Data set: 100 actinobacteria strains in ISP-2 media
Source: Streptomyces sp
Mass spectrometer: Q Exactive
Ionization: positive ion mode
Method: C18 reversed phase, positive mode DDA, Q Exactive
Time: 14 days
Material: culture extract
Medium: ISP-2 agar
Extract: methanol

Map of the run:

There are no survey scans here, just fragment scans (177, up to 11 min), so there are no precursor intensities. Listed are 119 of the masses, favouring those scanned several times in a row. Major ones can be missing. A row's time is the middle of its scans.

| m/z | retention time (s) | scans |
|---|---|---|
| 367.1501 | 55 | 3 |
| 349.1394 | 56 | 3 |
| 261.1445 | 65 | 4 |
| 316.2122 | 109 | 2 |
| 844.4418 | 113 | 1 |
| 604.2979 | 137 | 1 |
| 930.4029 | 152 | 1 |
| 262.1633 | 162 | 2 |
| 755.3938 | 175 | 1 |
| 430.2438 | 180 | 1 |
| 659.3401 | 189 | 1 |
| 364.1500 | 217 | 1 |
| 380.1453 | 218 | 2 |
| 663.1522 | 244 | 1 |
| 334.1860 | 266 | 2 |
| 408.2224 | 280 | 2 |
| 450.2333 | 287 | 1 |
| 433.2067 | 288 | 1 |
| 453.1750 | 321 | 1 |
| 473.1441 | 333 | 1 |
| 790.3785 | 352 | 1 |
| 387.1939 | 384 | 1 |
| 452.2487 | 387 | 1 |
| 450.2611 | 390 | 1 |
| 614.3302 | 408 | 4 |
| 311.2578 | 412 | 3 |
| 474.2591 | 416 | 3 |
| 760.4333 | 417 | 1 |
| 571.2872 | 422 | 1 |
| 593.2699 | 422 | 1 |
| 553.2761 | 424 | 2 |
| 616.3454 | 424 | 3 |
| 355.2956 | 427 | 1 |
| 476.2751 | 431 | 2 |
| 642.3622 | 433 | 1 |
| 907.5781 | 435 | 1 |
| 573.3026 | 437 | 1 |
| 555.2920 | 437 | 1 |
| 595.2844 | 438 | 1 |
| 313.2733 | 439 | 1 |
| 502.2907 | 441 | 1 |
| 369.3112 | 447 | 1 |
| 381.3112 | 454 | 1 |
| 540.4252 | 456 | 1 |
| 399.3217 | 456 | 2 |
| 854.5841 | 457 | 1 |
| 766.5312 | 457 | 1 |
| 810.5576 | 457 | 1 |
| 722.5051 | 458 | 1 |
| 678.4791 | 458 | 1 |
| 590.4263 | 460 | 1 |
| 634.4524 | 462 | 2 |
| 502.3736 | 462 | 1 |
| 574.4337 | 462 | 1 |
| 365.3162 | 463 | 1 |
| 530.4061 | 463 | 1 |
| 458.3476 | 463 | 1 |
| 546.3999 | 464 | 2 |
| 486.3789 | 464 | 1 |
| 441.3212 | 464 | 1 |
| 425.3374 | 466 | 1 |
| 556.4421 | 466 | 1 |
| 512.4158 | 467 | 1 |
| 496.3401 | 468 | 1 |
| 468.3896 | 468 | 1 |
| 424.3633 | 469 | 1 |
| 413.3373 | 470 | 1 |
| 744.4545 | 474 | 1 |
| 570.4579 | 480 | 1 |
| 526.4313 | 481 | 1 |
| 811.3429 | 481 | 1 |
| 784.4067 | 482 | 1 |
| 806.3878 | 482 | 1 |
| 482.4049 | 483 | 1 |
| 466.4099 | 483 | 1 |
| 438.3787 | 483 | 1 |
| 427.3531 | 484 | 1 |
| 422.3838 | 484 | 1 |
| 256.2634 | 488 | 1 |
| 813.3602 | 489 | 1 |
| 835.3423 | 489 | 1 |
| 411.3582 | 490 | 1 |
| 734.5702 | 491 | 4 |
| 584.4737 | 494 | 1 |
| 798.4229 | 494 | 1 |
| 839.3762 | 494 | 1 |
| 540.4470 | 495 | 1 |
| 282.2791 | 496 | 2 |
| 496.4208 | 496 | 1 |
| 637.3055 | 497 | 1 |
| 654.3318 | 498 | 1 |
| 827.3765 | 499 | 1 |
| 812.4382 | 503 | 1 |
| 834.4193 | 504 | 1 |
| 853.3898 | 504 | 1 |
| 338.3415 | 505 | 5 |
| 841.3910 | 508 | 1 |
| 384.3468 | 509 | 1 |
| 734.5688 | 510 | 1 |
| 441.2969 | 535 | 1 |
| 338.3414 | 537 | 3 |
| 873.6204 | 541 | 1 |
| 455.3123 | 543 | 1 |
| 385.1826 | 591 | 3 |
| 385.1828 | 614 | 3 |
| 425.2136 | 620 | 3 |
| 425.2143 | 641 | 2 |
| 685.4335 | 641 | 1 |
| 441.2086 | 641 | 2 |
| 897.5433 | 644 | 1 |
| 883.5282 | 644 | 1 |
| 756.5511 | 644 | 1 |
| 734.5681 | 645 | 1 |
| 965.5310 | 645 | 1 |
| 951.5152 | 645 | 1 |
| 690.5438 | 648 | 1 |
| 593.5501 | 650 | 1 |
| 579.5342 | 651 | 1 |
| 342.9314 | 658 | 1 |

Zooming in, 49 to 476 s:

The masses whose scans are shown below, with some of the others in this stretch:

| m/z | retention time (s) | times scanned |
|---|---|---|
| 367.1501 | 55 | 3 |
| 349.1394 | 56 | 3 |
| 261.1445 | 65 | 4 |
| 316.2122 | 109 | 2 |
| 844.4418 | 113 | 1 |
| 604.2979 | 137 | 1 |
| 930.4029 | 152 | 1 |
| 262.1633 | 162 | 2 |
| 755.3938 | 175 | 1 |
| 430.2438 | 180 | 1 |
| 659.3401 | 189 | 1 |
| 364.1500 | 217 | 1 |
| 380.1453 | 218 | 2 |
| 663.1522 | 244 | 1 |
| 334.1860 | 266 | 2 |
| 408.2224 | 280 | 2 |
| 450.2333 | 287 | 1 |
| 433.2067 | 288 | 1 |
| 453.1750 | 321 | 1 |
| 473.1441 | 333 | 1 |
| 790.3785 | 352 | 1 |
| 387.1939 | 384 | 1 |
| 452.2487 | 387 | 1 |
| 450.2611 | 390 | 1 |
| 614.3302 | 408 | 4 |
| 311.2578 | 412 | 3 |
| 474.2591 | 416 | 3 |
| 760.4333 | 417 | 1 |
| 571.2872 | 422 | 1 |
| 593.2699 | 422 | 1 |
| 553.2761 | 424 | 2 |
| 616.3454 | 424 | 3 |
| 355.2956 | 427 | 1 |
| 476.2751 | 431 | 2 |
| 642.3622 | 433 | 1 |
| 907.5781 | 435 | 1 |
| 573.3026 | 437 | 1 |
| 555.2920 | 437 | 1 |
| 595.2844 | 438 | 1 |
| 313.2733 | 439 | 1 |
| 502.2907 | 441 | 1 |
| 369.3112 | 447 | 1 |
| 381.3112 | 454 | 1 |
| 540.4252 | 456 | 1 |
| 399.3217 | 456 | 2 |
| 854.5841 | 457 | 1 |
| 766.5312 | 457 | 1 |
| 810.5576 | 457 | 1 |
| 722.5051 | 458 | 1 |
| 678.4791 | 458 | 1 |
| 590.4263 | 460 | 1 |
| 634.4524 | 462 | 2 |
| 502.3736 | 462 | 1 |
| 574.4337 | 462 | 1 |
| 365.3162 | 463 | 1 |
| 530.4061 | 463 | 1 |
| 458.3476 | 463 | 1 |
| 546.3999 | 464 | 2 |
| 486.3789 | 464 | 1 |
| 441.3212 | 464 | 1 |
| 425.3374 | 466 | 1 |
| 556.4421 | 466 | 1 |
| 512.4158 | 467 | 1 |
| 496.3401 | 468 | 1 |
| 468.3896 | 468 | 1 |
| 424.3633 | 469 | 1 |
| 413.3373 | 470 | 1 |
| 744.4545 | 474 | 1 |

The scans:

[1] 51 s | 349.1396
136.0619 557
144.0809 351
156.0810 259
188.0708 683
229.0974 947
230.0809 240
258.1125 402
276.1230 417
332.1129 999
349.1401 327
The ion is C17H21N2O6+. (p = 1.00).
Assigned peaks: m/z 349.1401 precursor; m/z 332.1129 C17H18NO6+; m/z 276.1230 C15H18NO4+; m/z 258.1125 C15H16NO3+; m/z 230.0809 C13H12NO3+; m/z 229.0974 C13H13N2O2+; m/z 188.0708 C11H10NO2+; m/z 156.0810 C11H10N+; m/z 144.0809 C10H10N+

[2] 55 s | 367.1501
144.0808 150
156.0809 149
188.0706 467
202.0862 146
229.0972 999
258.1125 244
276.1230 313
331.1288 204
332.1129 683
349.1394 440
Likely 1-beta-D-Glucopyranosyl-L-tryptophan, NC(Cc1cn(C2OC(CO)C(O)C(O)C2O)c2ccccc12)C(=O)O or a close isomer (C17H22N2O7, [M+H]+). (p = 0.84).
Assigned peaks: m/z 349.1394 C17H21N2O6+; m/z 332.1129 C17H18NO6+; m/z 331.1288 C17H19N2O5+; m/z 276.1230 C15H18NO4+; m/z 258.1125 C15H16NO3+; m/z 229.0972 C13H13N2O2+; m/z 202.0862 C12H12NO2+; m/z 188.0706 C11H10NO2+; m/z 156.0809 C11H10N+; m/z 144.0808 C10H10N+

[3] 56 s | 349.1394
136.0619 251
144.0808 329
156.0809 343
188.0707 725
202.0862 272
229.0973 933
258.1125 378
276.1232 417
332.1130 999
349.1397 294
Comes out with scan 2, and together they fit one molecule, C17H22N2O7, as [M+H]+ there and [M+H-H2O]+ here. So this ion is probably C17H21N2O6+.
Assigned peaks: m/z 349.1397 precursor; m/z 332.1130 C17H18NO6+; m/z 276.1232 C15H18NO4+; m/z 258.1125 C15H16NO3+; m/z 229.0973 C13H13N2O2+; m/z 202.0862 C12H12NO2+; m/z 188.0707 C11H10NO2+; m/z 156.0809 C11H10N+; m/z 144.0808 C10H10N+

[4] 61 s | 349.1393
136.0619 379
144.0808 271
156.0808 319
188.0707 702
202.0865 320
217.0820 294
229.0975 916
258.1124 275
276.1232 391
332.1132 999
Appears at about the same time as scan 2, and together they fit one molecule, C17H22N2O7, as [M+H]+ there and [M+H-H2O]+ here. That would make the ion C17H21N2O6+.
Assigned peaks: m/z 332.1132 C17H18NO6+; m/z 276.1232 C15H18NO4+; m/z 258.1124 C15H16NO3+; m/z 229.0975 C13H13N2O2+; m/z 217.0820 C8H13N2O5+; m/z 202.0865 C12H12NO2+; m/z 188.0707 C11H10NO2+; m/z 156.0808 C11H10N+; m/z 144.0808 C10H10N+

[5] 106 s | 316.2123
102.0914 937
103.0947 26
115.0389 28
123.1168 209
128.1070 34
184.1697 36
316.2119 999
Ion C16H30NO5+, likely [M+H]+ of C16H29NO5; structure open. (p = 0.91). Class: Fatty Acyls.
Assigned peaks: m/z 316.2119 precursor; m/z 123.1168 C9H15+; m/z 102.0914 C5H12NO+
Chance of each structure for C16H29NO5 [M+H]+: COC(=O)CCC(=O)OCCN1C(C)(C)CC(O)CC1(C)C, p=11%; CC1(C)CC(OC(=O)CCCC(=O)O)CC(C)(C)N1CCO (in silico), p=3%; COC(=O)CCC(=O)OC1CC(C)(C)N(CCO)C(C)(C)C1 (in silico), p=3%; not listed, p=83%

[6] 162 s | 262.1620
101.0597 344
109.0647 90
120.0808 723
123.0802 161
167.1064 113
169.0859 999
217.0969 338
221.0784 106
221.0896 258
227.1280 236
By mass alone: 120.0808 C8H10N+. Often a marker: 120.0808 (phenylalanine immonium); isomers are possible. Formula: undetermined. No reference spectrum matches.

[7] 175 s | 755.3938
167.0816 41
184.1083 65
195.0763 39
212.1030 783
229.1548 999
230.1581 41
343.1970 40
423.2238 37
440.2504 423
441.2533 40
Ion C33H55N8O12+, likely [M+H]+ of C33H54N8O12; structure open. (p = 0.93).
Assigned peaks: m/z 229.1548 C11H21N2O3+; m/z 212.1030 C9H14N3O3+; m/z 184.1083 C8H14N3O2+; m/z 167.0816 C8H11N2O2+

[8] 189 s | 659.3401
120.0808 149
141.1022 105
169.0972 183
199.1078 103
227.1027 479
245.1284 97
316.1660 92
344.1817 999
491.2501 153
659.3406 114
Ion C32H47N6O9+, likely [M+H]+ of C32H46N6O9; structure open. (p = 1.00). Class: Carboxylic acids and derivatives.
Assigned peaks: m/z 659.3406 precursor; m/z 491.2501 C24H35N4O7+; m/z 344.1817 C15H26N3O6+; m/z 316.1660 C17H22N3O3+; m/z 245.1284 C14H17N2O2+; m/z 227.1027 C10H15N2O4+; m/z 199.1078 C9H15N2O3+; m/z 169.0972 C8H13N2O2+; m/z 141.1022 C7H13N2O+; m/z 120.0808 C8H10N+
Chance of each structure for C32H46N6O9 [M+H]+: CC(N)C(=O)N1CCCC1C(=O)NC(Cc1ccccc1)C(=O)N1CCCC1C(=O)NC(CCC(=O)O)C(=O)NC(C(=O)O)C(C)C (in silico), p=23%; not listed, p=77%

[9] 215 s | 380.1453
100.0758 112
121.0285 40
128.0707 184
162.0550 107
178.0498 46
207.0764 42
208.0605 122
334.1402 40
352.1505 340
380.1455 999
Ion C17H22N3O7+, likely [M+H]+ of C17H21N3O7; structure open. (p = 0.88).
Assigned peaks: m/z 380.1455 precursor; m/z 352.1505 C16H22N3O6+; m/z 334.1402 C16H20N3O5+; m/z 208.0605 C10H10NO4+; m/z 207.0764 C10H11N2O3+; m/z 178.0498 C9H8NO3+; m/z 162.0550 C9H8NO2+; m/z 128.0707 C6H10NO2+; m/z 121.0285 C7H5O2+; m/z 100.0758 C5H10NO+
Chance of each structure for C17H21N3O7 [M+H]+: O=CN(O)CCCCC(NC(=O)C1COC(c2ccccc2O)=N1)C(=O)O (in silico), p=10%; not listed, p=90%

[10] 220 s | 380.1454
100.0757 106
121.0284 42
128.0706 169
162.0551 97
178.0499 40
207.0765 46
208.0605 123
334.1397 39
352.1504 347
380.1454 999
Ion C17H22N3O7+, likely [M+H]+ of C17H21N3O7; structure open. (p = 0.88).
Assigned peaks: m/z 380.1454 precursor; m/z 352.1504 C16H22N3O6+; m/z 334.1397 C16H20N3O5+; m/z 208.0605 C10H10NO4+; m/z 207.0765 C10H11N2O3+; m/z 178.0499 C9H8NO3+; m/z 162.0551 C9H8NO2+; m/z 128.0706 C6H10NO2+; m/z 121.0284 C7H5O2+; m/z 100.0757 C5H10NO+
Chance of each structure for C17H21N3O7 [M+H]+: O=CN(O)CCCCC(NC(=O)C1COC(c2ccccc2O)=N1)C(=O)O (in silico), p=10%; not listed, p=90%

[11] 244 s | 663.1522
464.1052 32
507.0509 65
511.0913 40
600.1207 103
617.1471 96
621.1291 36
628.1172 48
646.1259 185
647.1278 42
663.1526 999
Losses from the precursor: NH3 to 646.1259, H2O + NH3 to 628.1172, CH2O2 to 617.1471. Candidate ion formulas, none certain: C25H31N2O19+, score 0.76. If C25H31N2O19+: fragment formulas: 646.1259 C25H28NO19+, 628.1172 C25H26NO18+, 621.1291 C24H29O19+, 617.1471 C24H29N2O17+, 600.1207 C24H26NO17+, 464.1052 C17H22NO14+. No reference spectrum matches.

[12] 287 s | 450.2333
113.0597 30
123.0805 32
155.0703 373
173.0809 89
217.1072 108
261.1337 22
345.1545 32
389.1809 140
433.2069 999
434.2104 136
Likely 1,4,7,14,17,20-hexaoxacyclohexacosane-8,13,21,26-tetrone, O=C1CCCCC(=O)OCCOCCOC(=O)CCCCC(=O)OCCOCCO1 (C20H32O10, [M+NH4]+). (p = 0.72). Class: Carboxylic acids and derivatives.
Assigned peaks: m/z 433.2069 C20H33O10+; m/z 389.1809 C18H29O9+; m/z 217.1072 C10H17O5+; m/z 173.0809 C8H13O4+; m/z 155.0703 C8H11O3+
Chance of each structure for C20H32O10 [M+NH4]+: 1,4,7,14,17,20-hexaoxacyclohexacosane-8,13,21,26-tetrone, O=C1CCCCC(=O)OCCOCCOC(=O)CCCCC(=O)OCCOCCO1, p=72%; not listed, p=28%

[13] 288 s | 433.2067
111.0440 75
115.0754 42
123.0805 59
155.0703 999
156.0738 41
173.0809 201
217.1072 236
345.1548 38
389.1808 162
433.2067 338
Comes out with scan 12, and the two masses fit one molecule, C20H32O10, as [M+NH4]+ there and [M+H]+ here. [M+H]+ of C20H32O10; best candidate, uncertain: 1,4,7,14,17,20-hexaoxacyclohexacosane-8,13,21,26-tetrone, O=C1CCCCC(=O)OCCOCCOC(=O)CCCCC(=O)OCCOCCO1. (p = 0.65). Class: Carboxylic acids and derivatives.
Assigned peaks: m/z 433.2067 precursor; m/z 389.1808 C18H29O9+; m/z 217.1072 C10H17O5+; m/z 173.0809 C8H13O4+; m/z 155.0703 C8H11O3+; m/z 123.0805 C8H11O+; m/z 115.0754 C6H11O2+; m/z 111.0440 C6H7O2+
Chance of each structure for C20H32O10 [M+H]+: 1,4,7,14,17,20-hexaoxacyclohexacosane-8,13,21,26-tetrone, O=C1CCCCC(=O)OCCOCCOC(=O)CCCCC(=O)OCCOCCO1, p=65%; not listed, p=35%

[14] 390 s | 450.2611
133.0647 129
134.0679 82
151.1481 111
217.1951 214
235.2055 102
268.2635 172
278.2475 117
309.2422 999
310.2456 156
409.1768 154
Lipid: LPE 16:2 (C21H40NO7P, [M+H]+). The chain is known only by its carbons and double bonds.
Assigned peaks: m/z 309.2422 C19H33O3+; m/z 278.2475 C18H32NO+; m/z 268.2635 C17H34NO+; m/z 235.2055 C16H27O+; m/z 217.1951 C16H25+; m/z 151.1481 C11H19+; m/z 133.0647 C9H9O+

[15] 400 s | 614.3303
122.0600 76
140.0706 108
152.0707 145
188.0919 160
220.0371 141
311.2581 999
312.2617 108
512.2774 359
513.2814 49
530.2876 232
Ion C27H53NO12P+, likely [M+H]+ of C27H52NO12P; structure open. (p = 0.90). Class: Glycerophospholipids.
Assigned peaks: m/z 530.2876 C26H45NO8P+; m/z 512.2774 C26H43NO7P+; m/z 311.2581 C19H35O3+; m/z 220.0371 C7H11NO5P+; m/z 188.0919 C8H14NO4+; m/z 152.0707 C8H10NO2+; m/z 140.0706 C7H10NO2+; m/z 122.0600 C7H8NO+
Chance of each structure for C27H52NO12P [M+H]+: CCCCCCC=CCCCCCCCC(=O)OCC(O)COP(=O)(O)OCCNCC1(O)OCC(O)C(O)C1O (in silico), p=13%; CCCCCCC=CCCCCCCCC(=O)OC(CO)COP(=O)(O)OCCNCC1(O)OCC(O)C(O)C1O (in silico), p=6%; not listed, p=81%

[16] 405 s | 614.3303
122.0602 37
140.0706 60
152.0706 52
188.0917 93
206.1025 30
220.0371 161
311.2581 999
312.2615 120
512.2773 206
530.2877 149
Ion C27H53NO12P+, likely [M+H]+ of C27H52NO12P; structure open. (p = 0.90). Class: Glycerophospholipids.
Assigned peaks: m/z 530.2877 C26H45NO8P+; m/z 512.2773 C26H43NO7P+; m/z 311.2581 C19H35O3+; m/z 220.0371 C7H11NO5P+; m/z 188.0917 C8H14NO4+; m/z 152.0706 C8H10NO2+; m/z 140.0706 C7H10NO2+
Chance of each structure for C27H52NO12P [M+H]+: CCCCCCC=CCCCCCCCC(=O)OCC(O)COP(=O)(O)OCCNCC1(O)OCC(O)C(O)C1O (in silico), p=13%; CCCCCCC=CCCCCCCCC(=O)OC(CO)COP(=O)(O)OCCNCC1(O)OCC(O)C(O)C1O (in silico), p=6%; not listed, p=81%

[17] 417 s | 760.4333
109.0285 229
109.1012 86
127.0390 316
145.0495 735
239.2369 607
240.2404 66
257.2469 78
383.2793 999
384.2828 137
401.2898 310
By mass alone: 109.1012 C8H13+, 109.0285 C6H5O2+. Formula: undetermined. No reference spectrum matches.

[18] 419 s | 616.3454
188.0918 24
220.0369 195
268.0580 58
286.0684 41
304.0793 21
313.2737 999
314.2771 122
The ion is C27H55NO12P+. (p = 0.96). Class: Glycerophospholipids.
Assigned peaks: m/z 313.2737 C19H37O3+; m/z 286.0684 C8H17NO8P+; m/z 268.0580 C8H15NO7P+; m/z 220.0369 C7H11NO5P+

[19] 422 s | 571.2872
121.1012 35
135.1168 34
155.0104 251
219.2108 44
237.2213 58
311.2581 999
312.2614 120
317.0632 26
A weak lead: LPI 16:1, C25H47O12P, [M+H]+. (p = 0.64).
Assigned peaks: m/z 311.2581 C19H35O3+; m/z 237.2213 C16H29O+; m/z 219.2108 C16H27+; m/z 155.0104 C3H8O5P+

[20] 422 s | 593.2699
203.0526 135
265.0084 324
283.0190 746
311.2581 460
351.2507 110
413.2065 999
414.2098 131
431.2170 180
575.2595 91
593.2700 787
Elutes with scan 19, and the two masses fit one molecule, C25H47O12P, as [M+H]+ there and [M+Na]+ here. So this ion is probably C25H47NaO12P+.
Assigned peaks: m/z 593.2700 precursor; m/z 575.2595 C25H45NaO11P+; m/z 431.2170 C19H37NaO7P+; m/z 413.2065 C19H35NaO6P+; m/z 351.2507 C19H36NaO4+; m/z 311.2581 C19H35O3+; m/z 283.0190 C6H13NaO9P+; m/z 265.0084 C6H11NaO8P+; m/z 203.0526 C6H12NaO6+

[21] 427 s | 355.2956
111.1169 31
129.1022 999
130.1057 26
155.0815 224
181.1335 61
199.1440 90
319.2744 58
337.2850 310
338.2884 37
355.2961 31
Ion C20H39N2O3+, likely [M+H]+ of C20H38N2O3; structure open. (p = 0.94). Class: Carboxylic acids and derivatives.
Assigned peaks: m/z 355.2961 precursor; m/z 337.2850 C20H37N2O2+; m/z 319.2744 C20H35N2O+; m/z 199.1440 C10H19N2O2+; m/z 181.1335 C10H17N2O+; m/z 155.0815 C7H11N2O2+; m/z 129.1022 C6H13N2O+

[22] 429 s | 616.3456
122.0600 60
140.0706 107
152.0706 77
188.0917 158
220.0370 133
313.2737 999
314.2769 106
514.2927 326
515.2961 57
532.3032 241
Ion C27H55NO12P+, likely [M+H]+ of C27H54NO12P; structure open. (p = 0.91). Class: Glycerophospholipids.
Assigned peaks: m/z 532.3032 C26H47NO8P+; m/z 514.2927 C26H45NO7P+; m/z 313.2737 C19H37O3+; m/z 220.0370 C7H11NO5P+; m/z 188.0917 C8H14NO4+; m/z 152.0706 C8H10NO2+; m/z 140.0706 C7H10NO2+; m/z 122.0600 C7H8NO+
Chance of each structure for C27H54NO12P [M+H]+: CCCCCCCCCCCCCCCC(=O)OCC(O)COP(=O)(O)OCCNCC1(O)OCC(O)C(O)C1O, p=41%; CCCCCCCCCCCCCCCC(=O)OC(CO)COP(=O)(O)OCCNCC1(O)OCC(O)C(O)C1O, p=13%; not listed, p=46%

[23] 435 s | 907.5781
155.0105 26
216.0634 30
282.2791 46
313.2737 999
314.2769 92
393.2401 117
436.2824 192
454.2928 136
The ion is C42H89N2O14P2+. (p = 0.99). Class: Glycerophospholipids.
Assigned peaks: m/z 313.2737 C19H37O3+; m/z 282.2791 C18H36NO+

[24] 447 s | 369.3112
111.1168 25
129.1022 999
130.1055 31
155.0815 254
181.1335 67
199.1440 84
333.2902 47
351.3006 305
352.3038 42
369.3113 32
Ion C21H41N2O3+, likely [M+H]+ of C21H40N2O3; structure open. (p = 0.73). Class: Carboxylic acids and derivatives.
Assigned peaks: m/z 369.3113 precursor; m/z 351.3006 C21H39N2O2+; m/z 333.2902 C21H37N2O+; m/z 199.1440 C10H19N2O2+; m/z 181.1335 C10H17N2O+; m/z 155.0815 C7H11N2O2+; m/z 129.1022 C6H13N2O+
Chance of each structure for C21H40N2O3 [M+H]+: CCCCCCCCCCCC(O)C(C)C(=O)NC1CCCCNC1=O (in silico), p=10%; CCCCCCCCCCCCC(O)CC(=O)NC1CCCCNC1=O (in silico), p=3%; not listed, p=87%

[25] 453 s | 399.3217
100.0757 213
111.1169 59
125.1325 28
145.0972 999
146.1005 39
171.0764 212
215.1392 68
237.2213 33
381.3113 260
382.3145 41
Ion C22H43N2O4+, likely [M+H]+ of C22H42N2O4; structure open. (p = 0.92). Class: Carboxylic acids and derivatives.
Assigned peaks: m/z 381.3113 C22H41N2O3+; m/z 215.1392 C10H19N2O3+; m/z 171.0764 C7H11N2O3+; m/z 145.0972 C6H13N2O2+; m/z 111.1169 C8H15+; m/z 100.0757 C5H10NO+
Chance of each structure for C22H42N2O4 [M+H]+: CCCCCCCCCCCC(O)C(C)(C)C(=O)NC1CCCCN(O)C1=O (in silico), p=12%; not listed, p=88%

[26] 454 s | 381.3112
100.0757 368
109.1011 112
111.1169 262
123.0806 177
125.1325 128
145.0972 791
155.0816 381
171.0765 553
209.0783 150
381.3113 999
Elutes with scan 25, and the two masses fit one molecule, C22H42N2O4, as [M+H]+ there and [M+H-H2O]+ here. So this ion is probably C22H41N2O3+.
Assigned peaks: m/z 381.3113 precursor; m/z 171.0765 C7H11N2O3+; m/z 155.0816 C7H11N2O2+; m/z 145.0972 C6H13N2O2+; m/z 125.1325 C9H17+; m/z 123.0806 C8H11O+; m/z 111.1169 C8H15+; m/z 109.1011 C8H13+; m/z 100.0757 C5H10NO+

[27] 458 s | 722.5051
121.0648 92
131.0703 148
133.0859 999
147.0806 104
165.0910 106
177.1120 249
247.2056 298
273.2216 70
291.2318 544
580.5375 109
The ion is C37H72NO12+. (p = 0.99). Class: Phenol ethers.
Assigned peaks: m/z 291.2318 C19H31O2+; m/z 273.2216 C19H29O+; m/z 247.2056 C17H27O+; m/z 177.1120 C8H17O4+; m/z 165.0910 C10H13O2+; m/z 147.0806 C10H11O+; m/z 133.0859 C6H13O3+; m/z 131.0703 C6H11O3+; m/z 121.0648 C8H9O+

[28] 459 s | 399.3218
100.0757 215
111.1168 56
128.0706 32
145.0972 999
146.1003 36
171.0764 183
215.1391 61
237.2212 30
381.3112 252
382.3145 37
Ion C22H43N2O4+, likely [M+H]+ of C22H42N2O4; structure open. (p = 0.92). Class: Carboxylic acids and derivatives.
Assigned peaks: m/z 381.3112 C22H41N2O3+; m/z 215.1391 C10H19N2O3+; m/z 171.0764 C7H11N2O3+; m/z 145.0972 C6H13N2O2+; m/z 111.1168 C8H15+; m/z 100.0757 C5H10NO+
Chance of each structure for C22H42N2O4 [M+H]+: CCCCCCCCCCCC(O)C(C)(C)C(=O)NC1CCCCN(O)C1=O (in silico), p=12%; not listed, p=88%

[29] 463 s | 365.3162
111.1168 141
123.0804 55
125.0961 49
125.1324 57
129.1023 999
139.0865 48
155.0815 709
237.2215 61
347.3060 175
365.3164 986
The ion is C22H41N2O2+. (p = 0.97). Class: Carboxylic acids and derivatives.
Assigned peaks: m/z 365.3164 precursor; m/z 347.3060 C22H39N2O+; m/z 237.2215 C16H29O+; m/z 155.0815 C7H11N2O2+; m/z 139.0865 C7H11N2O+; m/z 129.1023 C6H13N2O+; m/z 125.1324 C9H17+; m/z 125.0961 C8H13O+; m/z 123.0804 C8H11O+; m/z 111.1168 C8H15+

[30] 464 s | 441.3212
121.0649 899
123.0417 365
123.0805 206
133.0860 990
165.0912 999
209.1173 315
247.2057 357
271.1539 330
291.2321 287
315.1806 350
[M+H]+ of C25H44O6; a weak lead is CCCCCCCCCc1ccc(OCCOCCOCCOCCOCCO)cc1 or something close to it. (p = 0.51).
Assigned peaks: m/z 315.1806 C16H27O6+; m/z 291.2321 C19H31O2+; m/z 271.1539 C14H23O5+; m/z 247.2057 C17H27O+; m/z 209.1173 C12H17O3+; m/z 165.0912 C10H13O2+; m/z 123.0805 C8H11O+; m/z 121.0649 C8H9O+
Chance of each structure for C25H44O6 [M+H]+: CCCCCCCCCc1ccc(OCCOCCOCCOCCOCCO)cc1, p=37%; CCCCCCC(C)(C)c1ccc(OCCOCCOCCOCCOCCO)cc1, p=14%; not listed, p=49%

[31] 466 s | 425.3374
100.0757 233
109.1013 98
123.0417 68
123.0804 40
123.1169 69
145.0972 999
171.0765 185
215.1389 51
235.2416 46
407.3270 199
Ion formula probably C24H45N2O4+. (p = 0.64).
Assigned peaks: m/z 407.3270 C24H43N2O3+; m/z 235.2416 C17H31+; m/z 215.1389 C10H19N2O3+; m/z 171.0765 C7H11N2O3+; m/z 145.0972 C6H13N2O2+; m/z 123.1169 C9H15+; m/z 123.0804 C8H11O+; m/z 109.1013 C8H13+; m/z 100.0757 C5H10NO+

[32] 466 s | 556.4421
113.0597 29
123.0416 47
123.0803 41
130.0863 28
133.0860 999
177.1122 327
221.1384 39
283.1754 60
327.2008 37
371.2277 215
[M+NH4]+ of C28H58O9; a weak lead is Octaethylene glycol monododecyl ether, CCCCCCCCCCCCOCCOCCOCCOCCOCCOCCOCCOCCO or something close to it. (p = 0.67). Class: Organooxygen compounds.
Assigned peaks: m/z 371.2277 C16H35O9+; m/z 283.1754 C12H27O7+; m/z 177.1122 C8H17O4+; m/z 133.0860 C6H13O3+; m/z 123.0803 C8H11O+

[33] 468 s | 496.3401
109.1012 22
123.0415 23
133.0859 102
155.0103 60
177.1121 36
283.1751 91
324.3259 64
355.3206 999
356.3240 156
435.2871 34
Level 3: LPE 19:0 | C24H50NO7P | [M+H]+.
Assigned peaks: m/z 355.3206 C22H43O3+; m/z 324.3259 C21H42NO+; m/z 155.0103 C3H8O5P+

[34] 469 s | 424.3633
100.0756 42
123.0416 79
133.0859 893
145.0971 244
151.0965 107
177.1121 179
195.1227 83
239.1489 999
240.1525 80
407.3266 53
Likely Laureth-5, CCCCCCCCCCCCOCCOCCOCCOCCOCCO or a close isomer (C22H46O6, [M+NH4]+). (p = 0.78). Class: Organooxygen compounds.
Assigned peaks: m/z 239.1489 C10H23O6+; m/z 195.1227 C8H19O5+; m/z 151.0965 C6H15O4+
Chance of each structure for C22H46O6 [M+NH4]+: Laureth-5, CCCCCCCCCCCCOCCOCCOCCOCCOCCO, p=43%; CCCCCCCCCCC(C)OCCOCCOCCOCCOCCO, p=17%; CCCCCCCCCC(CC)OCCOCCOCCOCCOCCO, p=4%; CCCCCCCC(CCCC)OCCOCCOCCOCCOCCO, p=3%; not listed, p=33%

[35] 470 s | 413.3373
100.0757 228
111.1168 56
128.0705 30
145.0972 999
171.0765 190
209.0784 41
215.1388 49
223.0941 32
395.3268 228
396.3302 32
Ion C23H45N2O4+, likely [M+H]+ of C23H44N2O4; structure open. (p = 0.94). Class: Carboxylic acids and derivatives.
Assigned peaks: m/z 395.3268 C23H43N2O3+; m/z 215.1388 C10H19N2O3+; m/z 171.0765 C7H11N2O3+; m/z 145.0972 C6H13N2O2+; m/z 111.1168 C8H15+; m/z 100.0757 C5H10NO+
Chance of each structure for C23H44N2O4 [M+H]+: CCCCCCCCCCCCCC(O)C(C)C(=O)NC1CCCCN(O)C1=O (in silico), p=11%; not listed, p=89%

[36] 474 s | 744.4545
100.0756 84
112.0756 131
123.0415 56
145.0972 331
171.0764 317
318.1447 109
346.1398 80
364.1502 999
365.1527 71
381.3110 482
Ion C39H62N5O9+, likely [M+H]+ of C39H61N5O9; structure open. A better scan would help confirm this. (p = 0.73).
Assigned peaks: m/z 381.3110 C22H41N2O3+; m/z 364.1502 C17H22N3O6+; m/z 346.1398 C17H20N3O5+; m/z 318.1447 C16H20N3O4+; m/z 171.0764 C7H11N2O3+; m/z 145.0972 C6H13N2O2+; m/z 112.0756 C6H10NO+; m/z 100.0756 C5H10NO+

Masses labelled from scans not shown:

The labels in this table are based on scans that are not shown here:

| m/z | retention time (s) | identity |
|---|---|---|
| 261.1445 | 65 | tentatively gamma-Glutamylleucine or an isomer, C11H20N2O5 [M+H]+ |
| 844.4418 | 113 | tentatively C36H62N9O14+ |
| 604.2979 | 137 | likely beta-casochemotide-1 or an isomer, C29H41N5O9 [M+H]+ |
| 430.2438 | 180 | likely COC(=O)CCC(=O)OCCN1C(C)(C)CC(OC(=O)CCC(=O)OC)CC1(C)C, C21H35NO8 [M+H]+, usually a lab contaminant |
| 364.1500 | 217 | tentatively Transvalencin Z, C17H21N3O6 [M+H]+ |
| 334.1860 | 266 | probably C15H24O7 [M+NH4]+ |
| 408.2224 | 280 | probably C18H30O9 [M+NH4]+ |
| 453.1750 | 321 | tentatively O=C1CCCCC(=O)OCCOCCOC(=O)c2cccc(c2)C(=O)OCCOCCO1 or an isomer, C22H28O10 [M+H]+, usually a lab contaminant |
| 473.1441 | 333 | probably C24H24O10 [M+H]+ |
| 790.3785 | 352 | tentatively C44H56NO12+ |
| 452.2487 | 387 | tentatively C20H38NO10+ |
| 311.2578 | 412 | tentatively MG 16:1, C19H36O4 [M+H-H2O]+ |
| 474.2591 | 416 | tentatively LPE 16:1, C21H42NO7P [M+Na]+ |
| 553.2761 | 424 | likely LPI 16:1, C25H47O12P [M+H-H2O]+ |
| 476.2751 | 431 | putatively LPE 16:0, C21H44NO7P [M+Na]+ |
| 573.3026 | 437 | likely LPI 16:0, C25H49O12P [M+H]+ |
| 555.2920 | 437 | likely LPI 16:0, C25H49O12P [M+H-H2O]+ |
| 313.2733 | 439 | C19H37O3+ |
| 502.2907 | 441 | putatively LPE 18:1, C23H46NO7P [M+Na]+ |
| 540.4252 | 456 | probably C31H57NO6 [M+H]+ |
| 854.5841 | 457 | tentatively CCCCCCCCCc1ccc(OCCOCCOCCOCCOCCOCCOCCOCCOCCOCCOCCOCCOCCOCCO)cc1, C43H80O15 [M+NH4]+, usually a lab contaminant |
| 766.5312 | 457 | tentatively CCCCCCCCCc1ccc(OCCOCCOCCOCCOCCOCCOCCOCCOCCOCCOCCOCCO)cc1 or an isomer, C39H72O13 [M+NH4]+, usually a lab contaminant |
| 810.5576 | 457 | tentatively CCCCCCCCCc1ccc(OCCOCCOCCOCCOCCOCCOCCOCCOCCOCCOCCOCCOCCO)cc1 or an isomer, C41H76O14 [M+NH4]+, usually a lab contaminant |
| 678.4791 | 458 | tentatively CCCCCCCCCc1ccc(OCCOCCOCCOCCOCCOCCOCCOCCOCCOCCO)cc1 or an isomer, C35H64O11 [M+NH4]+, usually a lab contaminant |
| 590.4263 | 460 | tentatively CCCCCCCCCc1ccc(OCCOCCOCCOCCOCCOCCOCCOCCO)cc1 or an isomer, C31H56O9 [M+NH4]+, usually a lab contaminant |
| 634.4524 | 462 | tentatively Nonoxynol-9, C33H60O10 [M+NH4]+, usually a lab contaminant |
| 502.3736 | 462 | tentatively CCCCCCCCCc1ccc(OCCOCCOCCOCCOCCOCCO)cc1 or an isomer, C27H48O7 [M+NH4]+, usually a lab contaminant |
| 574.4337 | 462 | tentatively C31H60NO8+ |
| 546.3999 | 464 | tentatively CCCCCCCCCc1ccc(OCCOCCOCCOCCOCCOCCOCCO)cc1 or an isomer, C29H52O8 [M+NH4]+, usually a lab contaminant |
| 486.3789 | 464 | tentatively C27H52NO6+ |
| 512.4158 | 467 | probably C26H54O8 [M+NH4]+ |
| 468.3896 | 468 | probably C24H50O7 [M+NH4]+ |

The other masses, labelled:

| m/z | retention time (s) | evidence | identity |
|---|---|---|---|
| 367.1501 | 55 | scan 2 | likely 1-beta-D-Glucopyranosyl-L-tryptophan or an isomer, C17H22N2O7 [M+H]+ |
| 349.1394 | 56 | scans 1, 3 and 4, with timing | probably [M+H-H2O]+ of the molecule that gives 367.1501 (likely 1-beta-D-Glucopyranosyl-L-tryptophan or an isomer) |
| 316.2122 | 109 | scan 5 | probably C16H29NO5 [M+H]+ |
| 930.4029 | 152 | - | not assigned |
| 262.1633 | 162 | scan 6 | not assigned |
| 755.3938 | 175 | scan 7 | probably C33H54N8O12 [M+H]+ |
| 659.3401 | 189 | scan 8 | probably C32H46N6O9 [M+H]+ |
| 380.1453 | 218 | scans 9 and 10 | probably C17H21N3O7 [M+H]+ |
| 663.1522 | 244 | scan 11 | not assigned |
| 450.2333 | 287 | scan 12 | likely 1,4,7,14,17,20-hexaoxacyclohexacosane-8,13,21,26-tetrone, C20H32O10 [M+NH4]+, usually a lab contaminant |
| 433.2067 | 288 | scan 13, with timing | probably [M+H]+ of the molecule that gives 450.2333 (C20H32O10), usually a lab contaminant |
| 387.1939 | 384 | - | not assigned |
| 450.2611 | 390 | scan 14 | LPE 16:2, C21H40NO7P [M+H]+ |
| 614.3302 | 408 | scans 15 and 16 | probably C27H52NO12P [M+H]+ |
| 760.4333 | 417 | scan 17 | not assigned |
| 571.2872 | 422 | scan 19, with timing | probably [M+H]+ of the molecule that gives 553.2761 (likely LPI 16:1) |
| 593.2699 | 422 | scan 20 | probably C25H47O12P [M+Na]+ |
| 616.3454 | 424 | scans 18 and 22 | probably C27H54NO12P [M+H]+ |
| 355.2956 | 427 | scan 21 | probably C20H38N2O3 [M+H]+ |
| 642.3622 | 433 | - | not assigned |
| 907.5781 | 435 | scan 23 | C42H89N2O14P2+ |
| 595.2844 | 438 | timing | probably [M+Na]+ of the molecule that gives 573.3026 (likely LPI 16:0) |
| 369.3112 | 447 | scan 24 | probably C21H40N2O3 [M+H]+ |
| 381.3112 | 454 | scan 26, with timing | probably [M+H-H2O]+ of the molecule that gives 399.3217 (C22H42N2O4) |
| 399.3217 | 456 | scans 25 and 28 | probably C22H42N2O4 [M+H]+ |
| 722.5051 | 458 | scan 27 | C37H72NO12+, in a PEG-type series, so probably a contaminant |
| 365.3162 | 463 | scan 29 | C22H41N2O2+ |
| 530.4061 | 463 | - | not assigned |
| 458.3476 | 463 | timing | probably [M+NH4]+ of the molecule that gives 441.3212 (tentatively CCCCCCCCCc1ccc(OCCOCCOCCOCCOCCO)cc1 or an isomer), usually a lab contaminant |
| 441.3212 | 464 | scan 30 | tentatively CCCCCCCCCc1ccc(OCCOCCOCCOCCOCCO)cc1 or an isomer, C25H44O6 [M+H]+, usually a lab contaminant |
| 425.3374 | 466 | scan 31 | tentatively C24H45N2O4+ |
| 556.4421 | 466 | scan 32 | tentatively Octaethylene glycol monododecyl ether or an isomer, C28H58O9 [M+NH4]+, usually a lab contaminant |
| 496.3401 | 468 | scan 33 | LPE 19:0, C24H50NO7P [M+H]+ |
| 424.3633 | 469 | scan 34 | likely Laureth-5 or an isomer, C22H46O6 [M+NH4]+, usually a lab contaminant |
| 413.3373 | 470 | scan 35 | probably C23H44N2O4 [M+H]+ |
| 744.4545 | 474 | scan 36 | probably C39H61N5O9 [M+H]+ |

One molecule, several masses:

- At 55 s, 2 masses probably come from one molecule, likely 1-beta-D-Glucopyranosyl-L-tryptophan or an isomer (C17H22N2O7): 367.1501 [M+H]+ and 349.1394 [M+H-H2O]+.
- At 287 s, 2 masses probably come from one molecule, likely 1,4,7,14,17,20-hexaoxacyclohexacosane-8,13,21,26-tetrone (C20H32O10), usually a lab contaminant: 450.2333 [M+NH4]+ and 433.2067 [M+H]+.
- At 424 s, 2 masses probably come from one molecule, likely LPI 16:1 (C25H47O12P): 553.2761 [M+H-H2O]+ and 571.2872 [M+H]+.
- At 437 s, 2 masses probably come from one molecule, likely LPI 16:0 (C25H49O12P): 573.3026 [M+H]+ and 595.2844 [M+Na]+.
- At 456 s, 2 masses probably come from one molecule, C22H42N2O4: 399.3217 [M+H]+ and 381.3112 [M+H-H2O]+.
- At 464 s, 2 masses probably come from one molecule, tentatively CCCCCCCCCc1ccc(OCCOCCOCCOCCOCCO)cc1 or an isomer (C25H44O6), usually a lab contaminant: 441.3212 [M+H]+ and 458.3476 [M+NH4]+.